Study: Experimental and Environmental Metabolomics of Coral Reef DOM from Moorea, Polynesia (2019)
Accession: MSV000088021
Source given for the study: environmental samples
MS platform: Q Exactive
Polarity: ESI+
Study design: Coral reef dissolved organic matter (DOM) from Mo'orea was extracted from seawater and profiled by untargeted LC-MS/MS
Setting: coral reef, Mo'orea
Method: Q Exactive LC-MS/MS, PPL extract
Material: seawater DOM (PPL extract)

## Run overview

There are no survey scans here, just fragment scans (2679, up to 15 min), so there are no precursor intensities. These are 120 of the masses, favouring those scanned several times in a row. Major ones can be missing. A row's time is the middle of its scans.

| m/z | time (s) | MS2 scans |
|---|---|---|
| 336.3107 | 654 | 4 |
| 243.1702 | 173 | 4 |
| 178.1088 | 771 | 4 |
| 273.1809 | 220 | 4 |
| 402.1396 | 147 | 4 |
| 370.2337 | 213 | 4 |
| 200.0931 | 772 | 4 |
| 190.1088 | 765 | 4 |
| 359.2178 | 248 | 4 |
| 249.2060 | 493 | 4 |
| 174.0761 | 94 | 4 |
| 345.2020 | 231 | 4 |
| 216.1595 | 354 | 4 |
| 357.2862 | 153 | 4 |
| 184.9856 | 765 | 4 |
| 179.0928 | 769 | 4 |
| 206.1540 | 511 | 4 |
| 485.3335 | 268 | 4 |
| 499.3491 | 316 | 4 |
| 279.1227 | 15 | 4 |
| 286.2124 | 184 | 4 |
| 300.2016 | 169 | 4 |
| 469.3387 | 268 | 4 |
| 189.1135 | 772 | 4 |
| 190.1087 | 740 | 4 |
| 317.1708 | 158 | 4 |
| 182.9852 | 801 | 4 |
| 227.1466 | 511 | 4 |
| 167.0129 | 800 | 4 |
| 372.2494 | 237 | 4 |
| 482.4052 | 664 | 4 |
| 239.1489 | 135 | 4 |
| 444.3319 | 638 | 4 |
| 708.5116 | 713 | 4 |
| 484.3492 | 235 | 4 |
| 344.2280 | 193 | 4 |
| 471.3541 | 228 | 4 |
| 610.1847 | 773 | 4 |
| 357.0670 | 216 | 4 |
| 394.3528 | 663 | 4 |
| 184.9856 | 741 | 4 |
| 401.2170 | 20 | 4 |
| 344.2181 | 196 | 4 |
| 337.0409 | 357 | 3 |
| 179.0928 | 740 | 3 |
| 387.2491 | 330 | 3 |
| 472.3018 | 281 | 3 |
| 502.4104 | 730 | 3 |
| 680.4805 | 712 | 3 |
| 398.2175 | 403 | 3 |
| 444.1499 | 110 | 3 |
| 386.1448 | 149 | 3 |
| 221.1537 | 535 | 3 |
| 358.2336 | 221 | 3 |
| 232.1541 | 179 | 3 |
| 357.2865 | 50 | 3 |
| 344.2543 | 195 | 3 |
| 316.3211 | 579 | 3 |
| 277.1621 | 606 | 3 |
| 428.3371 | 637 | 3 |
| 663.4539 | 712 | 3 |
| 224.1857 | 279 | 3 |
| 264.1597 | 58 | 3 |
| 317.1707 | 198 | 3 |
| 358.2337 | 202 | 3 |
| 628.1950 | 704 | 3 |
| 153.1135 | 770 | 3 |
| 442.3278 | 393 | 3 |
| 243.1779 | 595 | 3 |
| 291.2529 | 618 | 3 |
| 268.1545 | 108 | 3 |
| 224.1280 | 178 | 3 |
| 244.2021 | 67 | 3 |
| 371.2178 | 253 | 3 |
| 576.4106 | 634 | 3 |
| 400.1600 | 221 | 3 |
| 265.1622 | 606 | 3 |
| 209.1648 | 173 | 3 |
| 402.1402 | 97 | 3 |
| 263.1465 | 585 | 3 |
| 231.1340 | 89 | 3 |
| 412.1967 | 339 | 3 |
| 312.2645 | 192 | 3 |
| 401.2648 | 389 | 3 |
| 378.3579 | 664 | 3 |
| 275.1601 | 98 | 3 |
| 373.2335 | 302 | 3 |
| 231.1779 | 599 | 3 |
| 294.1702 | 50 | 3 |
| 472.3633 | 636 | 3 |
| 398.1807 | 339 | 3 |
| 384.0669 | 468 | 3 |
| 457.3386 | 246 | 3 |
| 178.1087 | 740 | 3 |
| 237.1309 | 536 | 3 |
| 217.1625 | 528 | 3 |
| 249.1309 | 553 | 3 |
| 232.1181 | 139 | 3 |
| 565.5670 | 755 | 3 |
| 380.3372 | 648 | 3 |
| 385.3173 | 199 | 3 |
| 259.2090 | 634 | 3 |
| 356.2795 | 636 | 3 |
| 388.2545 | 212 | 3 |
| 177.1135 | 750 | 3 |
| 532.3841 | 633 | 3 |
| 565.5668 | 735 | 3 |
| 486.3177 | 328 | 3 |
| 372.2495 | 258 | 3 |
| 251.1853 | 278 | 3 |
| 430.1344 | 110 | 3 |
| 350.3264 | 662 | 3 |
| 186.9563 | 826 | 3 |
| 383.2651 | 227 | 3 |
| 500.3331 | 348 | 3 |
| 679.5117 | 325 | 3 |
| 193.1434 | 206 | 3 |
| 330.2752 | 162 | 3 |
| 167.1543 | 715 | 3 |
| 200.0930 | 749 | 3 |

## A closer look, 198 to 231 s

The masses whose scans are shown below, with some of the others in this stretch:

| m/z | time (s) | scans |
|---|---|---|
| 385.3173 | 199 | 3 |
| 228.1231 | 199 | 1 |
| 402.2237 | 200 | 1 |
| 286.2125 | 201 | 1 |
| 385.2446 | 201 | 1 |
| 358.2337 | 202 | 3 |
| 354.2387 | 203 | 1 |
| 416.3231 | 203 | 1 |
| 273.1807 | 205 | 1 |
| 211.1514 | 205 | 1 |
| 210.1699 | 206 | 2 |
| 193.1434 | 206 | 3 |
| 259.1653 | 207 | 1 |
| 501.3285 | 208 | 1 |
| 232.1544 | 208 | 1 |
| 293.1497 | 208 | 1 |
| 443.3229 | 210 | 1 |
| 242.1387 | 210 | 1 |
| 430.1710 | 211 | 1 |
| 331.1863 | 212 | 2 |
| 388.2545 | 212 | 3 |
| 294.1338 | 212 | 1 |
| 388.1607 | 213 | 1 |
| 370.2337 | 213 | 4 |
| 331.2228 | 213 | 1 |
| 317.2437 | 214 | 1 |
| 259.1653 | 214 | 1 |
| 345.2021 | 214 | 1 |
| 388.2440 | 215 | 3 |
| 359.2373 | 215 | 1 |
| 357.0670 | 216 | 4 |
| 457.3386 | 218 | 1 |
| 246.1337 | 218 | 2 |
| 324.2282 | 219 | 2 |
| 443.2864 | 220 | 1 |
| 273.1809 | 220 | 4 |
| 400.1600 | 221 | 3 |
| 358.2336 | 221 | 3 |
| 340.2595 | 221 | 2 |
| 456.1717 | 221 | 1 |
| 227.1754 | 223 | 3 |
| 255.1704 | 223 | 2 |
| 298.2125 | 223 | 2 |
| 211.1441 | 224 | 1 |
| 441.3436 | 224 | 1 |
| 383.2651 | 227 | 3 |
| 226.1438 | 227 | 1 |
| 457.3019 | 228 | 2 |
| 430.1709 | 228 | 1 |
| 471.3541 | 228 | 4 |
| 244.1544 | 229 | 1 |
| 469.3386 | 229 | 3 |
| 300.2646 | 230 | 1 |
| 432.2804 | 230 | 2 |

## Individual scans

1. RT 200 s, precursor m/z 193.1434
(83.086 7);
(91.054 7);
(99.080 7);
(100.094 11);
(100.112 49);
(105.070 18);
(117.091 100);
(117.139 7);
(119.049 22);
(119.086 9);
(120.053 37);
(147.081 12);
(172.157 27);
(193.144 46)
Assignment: C9H21O4+; most likely C9H20O4 as [M+H]+. No structure assigned.

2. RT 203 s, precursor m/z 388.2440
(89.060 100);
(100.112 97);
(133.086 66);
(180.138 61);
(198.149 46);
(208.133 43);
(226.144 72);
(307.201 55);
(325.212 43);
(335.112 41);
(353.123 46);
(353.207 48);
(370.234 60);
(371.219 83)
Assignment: Ion formula C18H34N3O6+; adduct and structure open.
Peak assignments: m/z 370.234 C18H32N3O5+ loss of H2O; m/z 353.207 C18H29N2O5+ loss of H2O + NH3; m/z 325.212 C17H29N2O4+ loss of CH5NO2; m/z 307.201 C17H27N2O3+; m/z 226.144 C12H20NO3+; m/z 208.133 C12H18NO2+; m/z 198.149 C11H20NO2+; m/z 180.138 C11H18NO+; m/z 133.086 C6H13O3+; m/z 100.112 C6H14N+; m/z 89.060 C4H9O2+

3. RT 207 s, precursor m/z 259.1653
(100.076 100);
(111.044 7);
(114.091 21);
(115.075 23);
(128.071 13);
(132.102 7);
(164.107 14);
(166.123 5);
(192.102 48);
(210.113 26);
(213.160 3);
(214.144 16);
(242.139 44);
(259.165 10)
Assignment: C12H23N2O4+; most likely C12H22N2O4 as [M+H]+. No structure assigned.
Peak assignments: m/z 259.165 C12H23N2O4+ precursor; m/z 242.139 C12H20NO4+ loss of NH3; m/z 214.144 C11H20NO3+ loss of CH3NO; m/z 210.113 C11H16NO3+; m/z 192.102 C11H14NO2+; m/z 166.123 C10H16NO+ loss of C2H7NO3; m/z 164.107 C10H14NO+; m/z 132.102 C6H14NO2+; m/z 128.071 C6H10NO2+; m/z 115.075 C6H11O2+; m/z 114.091 C6H12NO+; m/z 111.044 C6H7O2+; m/z 100.076 C5H10NO+

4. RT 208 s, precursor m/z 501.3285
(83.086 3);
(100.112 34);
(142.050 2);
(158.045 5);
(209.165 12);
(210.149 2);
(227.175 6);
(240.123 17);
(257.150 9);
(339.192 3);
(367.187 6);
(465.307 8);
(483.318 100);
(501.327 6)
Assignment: Best ion formula, uncertain: C24H45N4O7+.
Peak assignments: m/z 501.327 C24H45N4O7+ precursor; m/z 483.318 C24H43N4O6+ loss of H2O; m/z 465.307 C24H41N4O5+ loss of 2 H2O; m/z 257.150 C12H21N2O4+; m/z 240.123 C12H18NO4+; m/z 227.175 C12H23N2O2+; m/z 209.165 C12H21N2O+; m/z 158.045 C6H8NO4+; m/z 100.112 C6H14N+

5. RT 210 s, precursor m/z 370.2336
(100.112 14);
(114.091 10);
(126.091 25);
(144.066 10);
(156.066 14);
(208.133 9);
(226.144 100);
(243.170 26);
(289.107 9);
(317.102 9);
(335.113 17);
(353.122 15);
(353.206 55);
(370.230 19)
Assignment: Ion formula C18H32N3O5+; adduct and structure open.
Peak assignments: m/z 370.230 C18H32N3O5+ precursor; m/z 353.206 C18H29N2O5+ loss of NH3; m/z 243.170 C12H23N2O3+; m/z 226.144 C12H20NO3+; m/z 208.133 C12H18NO2+; m/z 156.066 C7H10NO3+; m/z 144.066 C6H10NO3+; m/z 126.091 C7H12NO+; m/z 114.091 C6H12NO+; m/z 100.112 C6H14N+

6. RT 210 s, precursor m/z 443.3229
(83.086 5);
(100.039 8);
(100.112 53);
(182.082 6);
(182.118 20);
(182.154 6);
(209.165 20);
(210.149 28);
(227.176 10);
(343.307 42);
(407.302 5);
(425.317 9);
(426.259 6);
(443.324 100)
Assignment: C22H43N4O5+; most likely C22H42N4O5 as [M+H]+. No structure assigned. Class: Fatty Acyls.
Peak assignments: m/z 443.324 C22H43N4O5+ precursor; m/z 407.302 C22H39N4O3+ loss of 2 H2O; m/z 343.307 C18H39N4O2+; m/z 227.176 C12H23N2O2+; m/z 210.149 C12H20NO2+; m/z 209.165 C12H21N2O+; m/z 182.154 C11H20NO+; m/z 182.118 C10H16NO2+; m/z 182.082 C9H12NO3+; m/z 100.112 C6H14N+; m/z 100.039 C4H6NO2+; m/z 83.086 C6H11+
Candidates for C22H42N4O5 [M+H]+, with the chance of each: NCCCCCCNC(=O)CCCCC(=O)NCCCCCCNC(=O)CCC(=O)O (in silico), p=0.15; none of these, p=0.85

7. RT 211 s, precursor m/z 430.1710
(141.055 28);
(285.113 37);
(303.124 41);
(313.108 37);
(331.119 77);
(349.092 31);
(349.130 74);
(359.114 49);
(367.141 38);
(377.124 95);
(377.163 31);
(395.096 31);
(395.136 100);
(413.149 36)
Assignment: C19H28NO10+; most likely C19H24O10 as [M+NH4]+. No structure assigned.

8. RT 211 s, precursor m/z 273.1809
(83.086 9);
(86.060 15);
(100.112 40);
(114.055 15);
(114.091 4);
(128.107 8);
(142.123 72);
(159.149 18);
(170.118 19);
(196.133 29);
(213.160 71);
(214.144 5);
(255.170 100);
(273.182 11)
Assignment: C13H25N2O4+; most likely C13H24N2O4 as [M+H]+. No structure assigned.
Peak assignments: m/z 273.182 C13H25N2O4+ precursor; m/z 255.170 C13H23N2O3+ loss of H2O; m/z 214.144 C11H20NO3+ loss of C2H5NO; m/z 213.160 C11H21N2O2+ loss of C2H4O2; m/z 196.133 C11H18NO2+ loss of C2H7NO2; m/z 170.118 C9H16NO2+; m/z 159.149 C8H19N2O+; m/z 142.123 C8H16NO+; m/z 128.107 C7H14NO+; m/z 114.055 C5H8NO2+; m/z 100.112 C6H14N+; m/z 86.060 C4H8NO+; m/z 83.086 C6H11+
Candidates for C13H24N2O4 [M+H]+, with the chance of each: CC(=O)NCCCCCCNC(=O)CCCC(=O)O (in silico), p=0.10; none of these, p=0.90

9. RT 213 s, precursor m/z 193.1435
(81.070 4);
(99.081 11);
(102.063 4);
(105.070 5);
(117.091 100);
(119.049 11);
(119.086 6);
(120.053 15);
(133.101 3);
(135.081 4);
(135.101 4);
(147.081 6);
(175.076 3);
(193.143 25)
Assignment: C9H21O4+; most likely C9H20O4 as [M+H]+. No structure assigned. Class: Organooxygen compounds.
Peak assignments: m/z 193.143 C9H21O4+ precursor; m/z 117.091 C6H13O2+ loss of C3H8O2; m/z 105.070 C8H9+; m/z 99.081 C6H11O+
Candidates for C9H20O4 [M+H]+, with the chance of each: 3-[3-(3-hydroxypropoxy)propoxy]propan-1-ol, OCCCOCCCOCCCO, p=0.06; 1-[2-(2-hydroxypropoxy)propoxy]propan-2-ol, CC(O)COCC(C)OCC(C)O, p=0.06; 2-[2-(2-hydroxypropoxy)propoxy]propan-1-ol, CC(O)COC(C)COC(C)CO, p=0.04; 2-[1-(2-hydroxypropoxy)propan-2-yloxy]propan-1-ol, CC(O)COCC(C)OC(C)CO, p=0.04; none of these, p=0.80

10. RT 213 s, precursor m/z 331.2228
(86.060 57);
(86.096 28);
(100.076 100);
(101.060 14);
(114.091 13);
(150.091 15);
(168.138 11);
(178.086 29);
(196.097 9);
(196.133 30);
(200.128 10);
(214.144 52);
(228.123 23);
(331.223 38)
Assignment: C16H31N2O5+; most likely C16H30N2O5 as [M+H]+. No structure assigned.
Peak assignments: m/z 331.223 C16H31N2O5+ precursor; m/z 228.123 C11H18NO4+; m/z 214.144 C11H20NO3+; m/z 200.128 C10H18NO3+; m/z 196.133 C11H18NO2+; m/z 178.086 C10H12NO2+; m/z 168.138 C10H18NO+; m/z 150.091 C9H12NO+; m/z 114.091 C6H12NO+; m/z 101.060 C5H9O2+; m/z 100.076 C5H10NO+; m/z 86.096 C5H12N+; m/z 86.060 C4H8NO+

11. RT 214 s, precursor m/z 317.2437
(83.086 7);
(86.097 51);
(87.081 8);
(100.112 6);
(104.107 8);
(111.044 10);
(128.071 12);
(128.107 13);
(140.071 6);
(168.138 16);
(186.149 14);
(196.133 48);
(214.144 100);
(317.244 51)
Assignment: C16H33N2O4+; most likely C16H32N2O4 as [M+H]+. No structure assigned. Class: Fatty Acyls.
Peak assignments: m/z 317.244 C16H33N2O4+ precursor; m/z 214.144 C11H20NO3+; m/z 186.149 C10H20NO2+; m/z 168.138 C10H18NO+; m/z 140.071 C7H10NO2+; m/z 128.107 C7H14NO+; m/z 128.071 C6H10NO2+; m/z 111.044 C6H7O2+; m/z 104.107 C5H14NO+; m/z 100.112 C6H14N+; m/z 87.081 C5H11O+; m/z 86.097 C5H12N+; m/z 83.086 C6H11+
Candidates for C16H32N2O4 [M+H]+, with the chance of each: O=C(CCCCC(=O)NCCCCCO)NCCCCCO (in silico), p=0.15; none of these, p=0.85

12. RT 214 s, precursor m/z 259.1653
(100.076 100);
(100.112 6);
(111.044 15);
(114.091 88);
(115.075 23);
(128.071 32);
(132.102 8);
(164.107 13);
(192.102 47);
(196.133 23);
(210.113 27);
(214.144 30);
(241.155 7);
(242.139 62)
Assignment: C12H23N2O4+; most likely C12H22N2O4 as [M+H]+. No structure assigned.
Peak assignments: m/z 242.139 C12H20NO4+ loss of NH3; m/z 241.155 C12H21N2O3+ loss of H2O; m/z 214.144 C11H20NO3+ loss of CH3NO; m/z 210.113 C11H16NO3+; m/z 196.133 C11H18NO2+ loss of CH5NO2; m/z 192.102 C11H14NO2+; m/z 164.107 C10H14NO+; m/z 132.102 C6H14NO2+; m/z 128.071 C6H10NO2+; m/z 115.075 C6H11O2+; m/z 114.091 C6H12NO+; m/z 111.044 C6H7O2+; m/z 100.112 C6H14N+; m/z 100.076 C5H10NO+

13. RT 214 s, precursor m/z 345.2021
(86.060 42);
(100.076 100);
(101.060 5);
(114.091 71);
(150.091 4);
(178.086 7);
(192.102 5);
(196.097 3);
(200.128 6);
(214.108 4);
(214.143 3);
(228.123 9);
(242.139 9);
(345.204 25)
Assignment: C16H29N2O6+; most likely C16H28N2O6 as [M+H]+. No structure assigned. Class: Carboxylic acids and derivatives.
Peak assignments: m/z 345.204 C16H29N2O6+ precursor; m/z 242.139 C12H20NO4+; m/z 228.123 C11H18NO4+; m/z 214.108 C10H16NO4+; m/z 200.128 C10H18NO3+; m/z 178.086 C10H12NO2+; m/z 150.091 C9H12NO+; m/z 114.091 C6H12NO+; m/z 101.060 C5H9O2+; m/z 100.076 C5H10NO+; m/z 86.060 C4H8NO+
Candidates for C16H28N2O6 [M+H]+, with the chance of each: O=C(O)CCCNC(=O)CCCCCCC(=O)NCCCC(=O)O, p=0.15; O=C(O)CCCCCNC(=O)CCCCC(=O)NCCCC(=O)O (in silico), p=0.14; none of these, p=0.71

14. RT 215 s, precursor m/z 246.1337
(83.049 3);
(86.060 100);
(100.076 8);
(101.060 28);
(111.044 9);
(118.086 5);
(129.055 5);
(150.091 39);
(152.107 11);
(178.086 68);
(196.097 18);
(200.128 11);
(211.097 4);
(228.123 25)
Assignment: C11H20NO5+; most likely C11H19NO5 as [M+H]+. No structure assigned. Class: Carboxylic acids and derivatives.
Peak assignments: m/z 228.123 C11H18NO4+ loss of H2O; m/z 200.128 C10H18NO3+ loss of CH2O2; m/z 196.097 C10H14NO3+; m/z 178.086 C10H12NO2+; m/z 152.107 C9H14NO+ loss of C2H6O4; m/z 150.091 C9H12NO+; m/z 129.055 C6H9O3+; m/z 118.086 C5H12NO2+; m/z 111.044 C6H7O2+; m/z 101.060 C5H9O2+; m/z 100.076 C5H10NO+; m/z 86.060 C4H8NO+
Candidates for C11H19NO5 [M+H]+, with the chance of each: 6-[(4-methoxy-4-oxobutyl)amino]-6-oxohexanoic acid, COC(=O)CCCNC(=O)CCCCC(=O)O, p=0.17; none of these, p=0.83

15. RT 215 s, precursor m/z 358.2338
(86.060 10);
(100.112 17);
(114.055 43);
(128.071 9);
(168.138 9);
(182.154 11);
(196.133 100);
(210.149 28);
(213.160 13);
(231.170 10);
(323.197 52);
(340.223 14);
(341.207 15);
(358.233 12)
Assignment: C17H32N3O5+; most likely C17H31N3O5 as [M+H]+. No structure assigned.
Peak assignments: m/z 358.233 C17H32N3O5+ precursor; m/z 341.207 C17H29N2O5+ loss of NH3; m/z 340.223 C17H30N3O4+ loss of H2O; m/z 323.197 C17H27N2O4+ loss of H2O + NH3; m/z 231.170 C11H23N2O3+; m/z 213.160 C11H21N2O2+; m/z 210.149 C12H20NO2+; m/z 196.133 C11H18NO2+; m/z 182.154 C11H20NO+; m/z 168.138 C10H18NO+; m/z 128.071 C6H10NO2+; m/z 114.055 C5H8NO2+; m/z 100.112 C6H14N+; m/z 86.060 C4H8NO+

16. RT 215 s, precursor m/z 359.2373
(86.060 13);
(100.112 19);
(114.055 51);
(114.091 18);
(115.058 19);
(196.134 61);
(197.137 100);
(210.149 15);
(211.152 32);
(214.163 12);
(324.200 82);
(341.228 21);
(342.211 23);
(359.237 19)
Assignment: Best ion formula, uncertain: C17H32N3O5+. What was isolated is the M+1 isotope of that ion.

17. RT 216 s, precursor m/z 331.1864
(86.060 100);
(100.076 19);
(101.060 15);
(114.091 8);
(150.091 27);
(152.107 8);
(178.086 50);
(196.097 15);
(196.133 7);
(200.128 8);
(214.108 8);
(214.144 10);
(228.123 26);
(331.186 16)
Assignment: C15H27N2O6+; most likely C15H26N2O6 as [M+H]+. No structure assigned. Class: Carboxylic acids and derivatives.
Peak assignments: m/z 331.186 C15H27N2O6+ precursor; m/z 228.123 C11H18NO4+; m/z 214.144 C11H20NO3+; m/z 214.108 C10H16NO4+; m/z 200.128 C10H18NO3+; m/z 196.133 C11H18NO2+; m/z 196.097 C10H14NO3+; m/z 178.086 C10H12NO2+; m/z 152.107 C9H14NO+; m/z 150.091 C9H12NO+; m/z 114.091 C6H12NO+; m/z 101.060 C5H9O2+; m/z 100.076 C5H10NO+; m/z 86.060 C4H8NO+
Candidates for C15H26N2O6 [M+H]+, with the chance of each: O=C(O)CCCNC(=O)CCCCCC(=O)NCCCC(=O)O, p=0.10; none of these, p=0.90

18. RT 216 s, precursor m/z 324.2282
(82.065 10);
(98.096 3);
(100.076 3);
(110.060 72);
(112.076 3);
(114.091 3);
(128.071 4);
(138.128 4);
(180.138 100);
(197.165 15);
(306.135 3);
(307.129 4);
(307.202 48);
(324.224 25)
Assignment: Ion formula C17H30N3O3+; adduct and structure open.
Peak assignments: m/z 307.202 C17H27N2O3+ loss of NH3; m/z 197.165 C11H21N2O+; m/z 180.138 C11H18NO+; m/z 110.060 C6H8NO+; m/z 82.065 C5H8N+

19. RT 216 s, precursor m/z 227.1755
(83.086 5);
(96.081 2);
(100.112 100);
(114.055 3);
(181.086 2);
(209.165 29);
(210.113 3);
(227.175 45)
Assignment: Ion formula C12H23N2O2+; adduct and structure open.
Peak assignments: m/z 227.175 C12H23N2O2+ precursor; m/z 209.165 C12H21N2O+ loss of H2O; m/z 100.112 C6H14N+; m/z 83.086 C6H11+

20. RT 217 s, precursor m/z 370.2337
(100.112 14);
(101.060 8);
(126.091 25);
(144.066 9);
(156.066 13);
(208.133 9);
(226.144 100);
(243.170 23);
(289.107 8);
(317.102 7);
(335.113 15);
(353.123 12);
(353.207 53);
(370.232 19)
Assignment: Ion formula C18H32N3O5+; adduct and structure open.
Peak assignments: m/z 370.232 C18H32N3O5+ precursor; m/z 353.207 C18H29N2O5+ loss of NH3; m/z 243.170 C12H23N2O3+; m/z 226.144 C12H20NO3+; m/z 208.133 C12H18NO2+; m/z 156.066 C7H10NO3+; m/z 144.066 C6H10NO3+; m/z 126.091 C7H12NO+; m/z 101.060 C5H9O2+; m/z 100.112 C6H14N+

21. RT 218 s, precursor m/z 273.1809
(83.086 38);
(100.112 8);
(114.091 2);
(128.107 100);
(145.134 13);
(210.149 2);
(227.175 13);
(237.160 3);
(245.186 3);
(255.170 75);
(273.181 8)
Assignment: C13H25N2O4+; most likely C13H24N2O4 as [M+H]+. No structure assigned.
Peak assignments: m/z 273.181 C13H25N2O4+ precursor; m/z 255.170 C13H23N2O3+ loss of H2O; m/z 227.175 C12H23N2O2+ loss of CH2O2; m/z 145.134 C7H17N2O+; m/z 128.107 C7H14NO+; m/z 100.112 C6H14N+; m/z 83.086 C6H11+

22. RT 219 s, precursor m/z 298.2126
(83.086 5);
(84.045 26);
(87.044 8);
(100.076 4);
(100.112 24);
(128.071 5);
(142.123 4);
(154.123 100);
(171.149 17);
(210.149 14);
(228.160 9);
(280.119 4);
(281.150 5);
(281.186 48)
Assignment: Ion formula C15H28N3O3+; adduct and structure open.
Peak assignments: m/z 281.186 C15H25N2O3+ loss of NH3; m/z 228.160 C12H22NO3+ loss of C3H6N2; m/z 210.149 C12H20NO2+ loss of C3H8N2O; m/z 171.149 C9H19N2O+; m/z 154.123 C9H16NO+; m/z 128.071 C6H10NO2+; m/z 100.112 C6H14N+; m/z 100.076 C5H10NO+; m/z 87.044 C4H7O2+; m/z 84.045 C4H6NO+; m/z 83.086 C6H11+

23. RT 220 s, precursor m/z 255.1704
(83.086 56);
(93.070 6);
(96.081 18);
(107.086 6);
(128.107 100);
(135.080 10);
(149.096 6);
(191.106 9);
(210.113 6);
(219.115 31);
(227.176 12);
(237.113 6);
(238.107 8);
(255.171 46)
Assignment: Comes out with scan 8, and the two masses fit one molecule, C13H24N2O4, as [M+H]+ there and [M+H-H2O]+ here. That would make the ion C13H23N2O3+.
Peak assignments: m/z 255.171 C13H23N2O3+ precursor; m/z 227.176 C12H23N2O2+ loss of CO; m/z 210.113 C11H16NO3+ loss of C2H7N; m/z 191.106 C12H15O2+; m/z 149.096 C10H13O+; m/z 135.080 C9H11O+; m/z 128.107 C7H14NO+; m/z 107.086 C8H11+; m/z 96.081 C6H10N+; m/z 93.070 C7H9+; m/z 83.086 C6H11+

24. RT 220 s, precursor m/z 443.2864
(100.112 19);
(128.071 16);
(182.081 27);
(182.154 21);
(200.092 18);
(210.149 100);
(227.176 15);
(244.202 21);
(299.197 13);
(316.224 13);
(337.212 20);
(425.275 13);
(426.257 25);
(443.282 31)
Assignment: C21H39N4O6+; most likely C21H38N4O6 as [M+H]+. No structure assigned. Class: Carboxylic acids and derivatives.
Peak assignments: m/z 443.282 C21H39N4O6+ precursor; m/z 425.275 C21H37N4O5+ loss of H2O; m/z 337.212 C18H29N2O4+; m/z 316.224 C15H30N3O4+; m/z 299.197 C15H27N2O4+; m/z 244.202 C12H26N3O2+; m/z 227.176 C12H23N2O2+; m/z 210.149 C12H20NO2+; m/z 200.092 C9H14NO4+; m/z 182.154 C11H20NO+; m/z 182.081 C9H12NO3+; m/z 128.071 C6H10NO2+; m/z 100.112 C6H14N+

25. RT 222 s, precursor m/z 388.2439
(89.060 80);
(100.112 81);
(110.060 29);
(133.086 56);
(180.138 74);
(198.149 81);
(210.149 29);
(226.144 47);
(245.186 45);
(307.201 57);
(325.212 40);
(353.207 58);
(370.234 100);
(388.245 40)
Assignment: Ion formula C18H34N3O6+; adduct and structure open.
Peak assignments: m/z 388.245 C18H34N3O6+ precursor; m/z 370.234 C18H32N3O5+ loss of H2O; m/z 353.207 C18H29N2O5+ loss of H2O + NH3; m/z 325.212 C17H29N2O4+ loss of CH5NO2; m/z 307.201 C17H27N2O3+; m/z 245.186 C12H25N2O3+; m/z 226.144 C12H20NO3+; m/z 210.149 C12H20NO2+; m/z 198.149 C11H20NO2+; m/z 180.138 C11H18NO+; m/z 133.086 C6H13O3+; m/z 110.060 C6H8NO+; m/z 100.112 C6H14N+; m/z 89.060 C4H9O2+

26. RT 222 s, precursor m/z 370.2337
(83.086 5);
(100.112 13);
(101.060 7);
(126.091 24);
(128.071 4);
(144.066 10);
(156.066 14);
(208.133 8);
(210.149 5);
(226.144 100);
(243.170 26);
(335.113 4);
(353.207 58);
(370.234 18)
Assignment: Ion formula C18H32N3O5+; adduct and structure open.
Peak assignments: m/z 370.234 C18H32N3O5+ precursor; m/z 353.207 C18H29N2O5+ loss of NH3; m/z 243.170 C12H23N2O3+; m/z 226.144 C12H20NO3+; m/z 210.149 C12H20NO2+; m/z 208.133 C12H18NO2+; m/z 156.066 C7H10NO3+; m/z 144.066 C6H10NO3+; m/z 126.091 C7H12NO+; m/z 101.060 C5H9O2+; m/z 100.112 C6H14N+; m/z 83.086 C6H11+

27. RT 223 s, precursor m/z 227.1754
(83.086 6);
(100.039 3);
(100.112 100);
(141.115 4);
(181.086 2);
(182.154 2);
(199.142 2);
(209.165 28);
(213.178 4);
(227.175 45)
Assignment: Ion formula C12H23N2O2+; adduct and structure open.
Peak assignments: m/z 227.175 C12H23N2O2+ precursor; m/z 209.165 C12H21N2O+ loss of H2O; m/z 100.112 C6H14N+; m/z 83.086 C6H11+

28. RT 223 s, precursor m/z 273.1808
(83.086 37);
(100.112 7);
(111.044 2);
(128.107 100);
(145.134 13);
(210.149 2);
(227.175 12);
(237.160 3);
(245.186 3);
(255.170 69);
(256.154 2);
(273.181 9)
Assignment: C13H25N2O4+; most likely C13H24N2O4 as [M+H]+. No structure assigned.
Peak assignments: m/z 273.181 C13H25N2O4+ precursor; m/z 255.170 C13H23N2O3+ loss of H2O; m/z 227.175 C12H23N2O2+ loss of CH2O2; m/z 145.134 C7H17N2O+; m/z 128.107 C7H14NO+; m/z 100.112 C6H14N+; m/z 83.086 C6H11+

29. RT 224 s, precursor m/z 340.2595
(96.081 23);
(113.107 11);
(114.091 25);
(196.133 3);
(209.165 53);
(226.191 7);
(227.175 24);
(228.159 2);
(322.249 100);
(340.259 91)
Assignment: Ion formula C18H34N3O3+; adduct and structure open. Class: Lactams.
Peak assignments: m/z 340.259 C18H34N3O3+ precursor; m/z 322.249 C18H32N3O2+ loss of H2O; m/z 227.175 C12H23N2O2+; m/z 226.191 C12H24N3O+; m/z 209.165 C12H21N2O+; m/z 114.091 C6H12NO+; m/z 113.107 C6H13N2+; m/z 96.081 C6H10N+

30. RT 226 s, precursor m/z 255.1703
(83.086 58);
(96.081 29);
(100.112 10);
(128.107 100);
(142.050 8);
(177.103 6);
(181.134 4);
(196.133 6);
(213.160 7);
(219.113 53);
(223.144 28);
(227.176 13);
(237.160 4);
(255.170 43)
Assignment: This mass peaks at the same time as that of scan 8, and the two masses fit one molecule, C13H24N2O4, as [M+H]+ there and [M+H-H2O]+ here. So this ion is probably C13H23N2O3+.
Peak assignments: m/z 255.170 C13H23N2O3+ precursor; m/z 237.160 C13H21N2O2+ loss of H2O; m/z 227.176 C12H23N2O2+ loss of CO; m/z 223.144 C12H19N2O2+ loss of CH4O; m/z 213.160 C11H21N2O2+ loss of C2H2O; m/z 196.133 C11H18NO2+ loss of C2H5NO; m/z 181.134 C10H17N2O+ loss of C3H6O2; m/z 177.103 C10H13N2O+; m/z 142.050 C6H8NO3+; m/z 128.107 C7H14NO+; m/z 100.112 C6H14N+; m/z 96.081 C6H10N+; m/z 83.086 C6H11+

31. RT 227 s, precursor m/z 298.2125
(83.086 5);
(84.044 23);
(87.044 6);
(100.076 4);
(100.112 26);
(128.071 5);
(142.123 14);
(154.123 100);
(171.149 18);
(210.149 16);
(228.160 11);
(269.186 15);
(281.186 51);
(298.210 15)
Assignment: Ion formula C15H28N3O3+; adduct and structure open.
Peak assignments: m/z 298.210 C15H28N3O3+ precursor; m/z 281.186 C15H25N2O3+ loss of NH3; m/z 269.186 C14H25N2O3+ loss of CH3N; m/z 228.160 C12H22NO3+ loss of C3H6N2; m/z 210.149 C12H20NO2+ loss of C3H8N2O; m/z 171.149 C9H19N2O+; m/z 154.123 C9H16NO+; m/z 142.123 C8H16NO+; m/z 128.071 C6H10NO2+; m/z 100.112 C6H14N+; m/z 100.076 C5H10NO+; m/z 87.044 C4H7O2+; m/z 84.044 C4H6NO+; m/z 83.086 C6H11+

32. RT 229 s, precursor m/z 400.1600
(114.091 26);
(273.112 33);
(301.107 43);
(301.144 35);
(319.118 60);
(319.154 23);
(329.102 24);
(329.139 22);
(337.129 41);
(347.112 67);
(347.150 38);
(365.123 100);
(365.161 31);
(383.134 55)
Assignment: Ion formula C18H26NO9+; adduct and structure open.
Peak assignments: m/z 383.134 C18H23O9+ loss of NH3; m/z 365.123 C18H21O8+ loss of H2O + NH3; m/z 347.112 C18H19O7+ loss of 2 H2O + NH3; m/z 337.129 C17H21O7+ loss of CH5NO2; m/z 329.102 C18H17O6+; m/z 319.118 C17H19O6+; m/z 301.107 C17H17O5+; m/z 273.112 C16H17O4+

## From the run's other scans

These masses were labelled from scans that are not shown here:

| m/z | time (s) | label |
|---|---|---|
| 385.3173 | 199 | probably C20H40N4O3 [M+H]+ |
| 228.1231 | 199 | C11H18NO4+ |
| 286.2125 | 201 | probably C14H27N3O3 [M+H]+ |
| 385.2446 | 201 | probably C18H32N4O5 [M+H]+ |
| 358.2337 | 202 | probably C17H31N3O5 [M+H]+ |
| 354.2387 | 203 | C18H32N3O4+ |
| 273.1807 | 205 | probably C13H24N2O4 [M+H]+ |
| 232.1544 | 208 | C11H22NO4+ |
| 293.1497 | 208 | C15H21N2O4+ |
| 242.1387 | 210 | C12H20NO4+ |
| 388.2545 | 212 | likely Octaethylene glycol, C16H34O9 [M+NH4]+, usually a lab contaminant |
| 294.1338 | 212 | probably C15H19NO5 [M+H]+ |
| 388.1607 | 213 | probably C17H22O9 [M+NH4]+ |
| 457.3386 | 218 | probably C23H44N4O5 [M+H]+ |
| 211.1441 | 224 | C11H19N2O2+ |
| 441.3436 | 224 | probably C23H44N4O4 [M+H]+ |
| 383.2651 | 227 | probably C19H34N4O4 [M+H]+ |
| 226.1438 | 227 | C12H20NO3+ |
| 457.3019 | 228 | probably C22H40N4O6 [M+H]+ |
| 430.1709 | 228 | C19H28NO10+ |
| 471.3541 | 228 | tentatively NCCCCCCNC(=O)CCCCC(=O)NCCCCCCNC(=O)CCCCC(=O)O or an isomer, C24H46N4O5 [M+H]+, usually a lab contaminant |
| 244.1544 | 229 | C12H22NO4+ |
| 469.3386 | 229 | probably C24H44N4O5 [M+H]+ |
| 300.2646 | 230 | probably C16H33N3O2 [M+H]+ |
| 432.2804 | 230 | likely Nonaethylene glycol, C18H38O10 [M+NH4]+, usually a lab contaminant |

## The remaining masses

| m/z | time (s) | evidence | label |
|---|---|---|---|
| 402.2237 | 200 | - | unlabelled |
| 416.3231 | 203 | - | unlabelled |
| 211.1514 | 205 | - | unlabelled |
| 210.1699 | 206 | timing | probably [M+NH4]+ of the molecule that gives 193.1434 (C9H20O4) |
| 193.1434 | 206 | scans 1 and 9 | probably C9H20O4 [M+H]+ |
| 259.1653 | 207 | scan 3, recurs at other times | probably C12H22N2O4 [M+H]+ (perhaps background, or a peak's tail) |
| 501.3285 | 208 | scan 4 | tentatively C24H45N4O7+ |
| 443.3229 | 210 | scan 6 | probably C22H42N4O5 [M+H]+ |
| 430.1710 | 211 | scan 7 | probably C19H24O10 [M+NH4]+ |
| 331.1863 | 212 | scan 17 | probably C15H26N2O6 [M+H]+ |
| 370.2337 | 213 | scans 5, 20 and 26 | C18H32N3O5+ |
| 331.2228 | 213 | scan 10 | probably C16H30N2O5 [M+H]+ |
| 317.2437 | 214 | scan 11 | probably C16H32N2O4 [M+H]+ |
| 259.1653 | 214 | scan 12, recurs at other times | probably C12H22N2O4 [M+H]+ (perhaps background, or a peak's tail) |
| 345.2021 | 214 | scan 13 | probably C16H28N2O6 [M+H]+ |
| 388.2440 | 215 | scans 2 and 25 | C18H34N3O6+ |
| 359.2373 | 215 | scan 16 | perhaps an isotope peak of C17H32N3O5+ |
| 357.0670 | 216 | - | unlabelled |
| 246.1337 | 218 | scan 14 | probably C11H19NO5 [M+H]+ |
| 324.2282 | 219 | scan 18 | C17H30N3O3+ |
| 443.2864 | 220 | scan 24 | probably C21H38N4O6 [M+H]+ |
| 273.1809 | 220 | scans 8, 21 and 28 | probably C13H24N2O4 [M+H]+ |
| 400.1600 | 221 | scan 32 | C18H26NO9+ |
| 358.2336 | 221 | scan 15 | probably C17H31N3O5 [M+H]+ |
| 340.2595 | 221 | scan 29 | C18H34N3O3+ |
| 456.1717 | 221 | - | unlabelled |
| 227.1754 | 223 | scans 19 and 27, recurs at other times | C12H23N2O2+ (perhaps background, or a peak's tail) |
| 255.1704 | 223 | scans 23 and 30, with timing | probably [M+H-H2O]+ of the molecule that gives 273.1809 (C13H24N2O4) |
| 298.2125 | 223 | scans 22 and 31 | C15H28N3O3+ |

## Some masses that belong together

- At 206 s, 2 masses probably come from one molecule, C9H20O4: 193.1434 [M+H]+ and 210.1699 [M+NH4]+.
- At 220 s, 2 masses probably come from one molecule, C13H24N2O4: 273.1809 [M+H]+ and 255.1704 [M+H-H2O]+.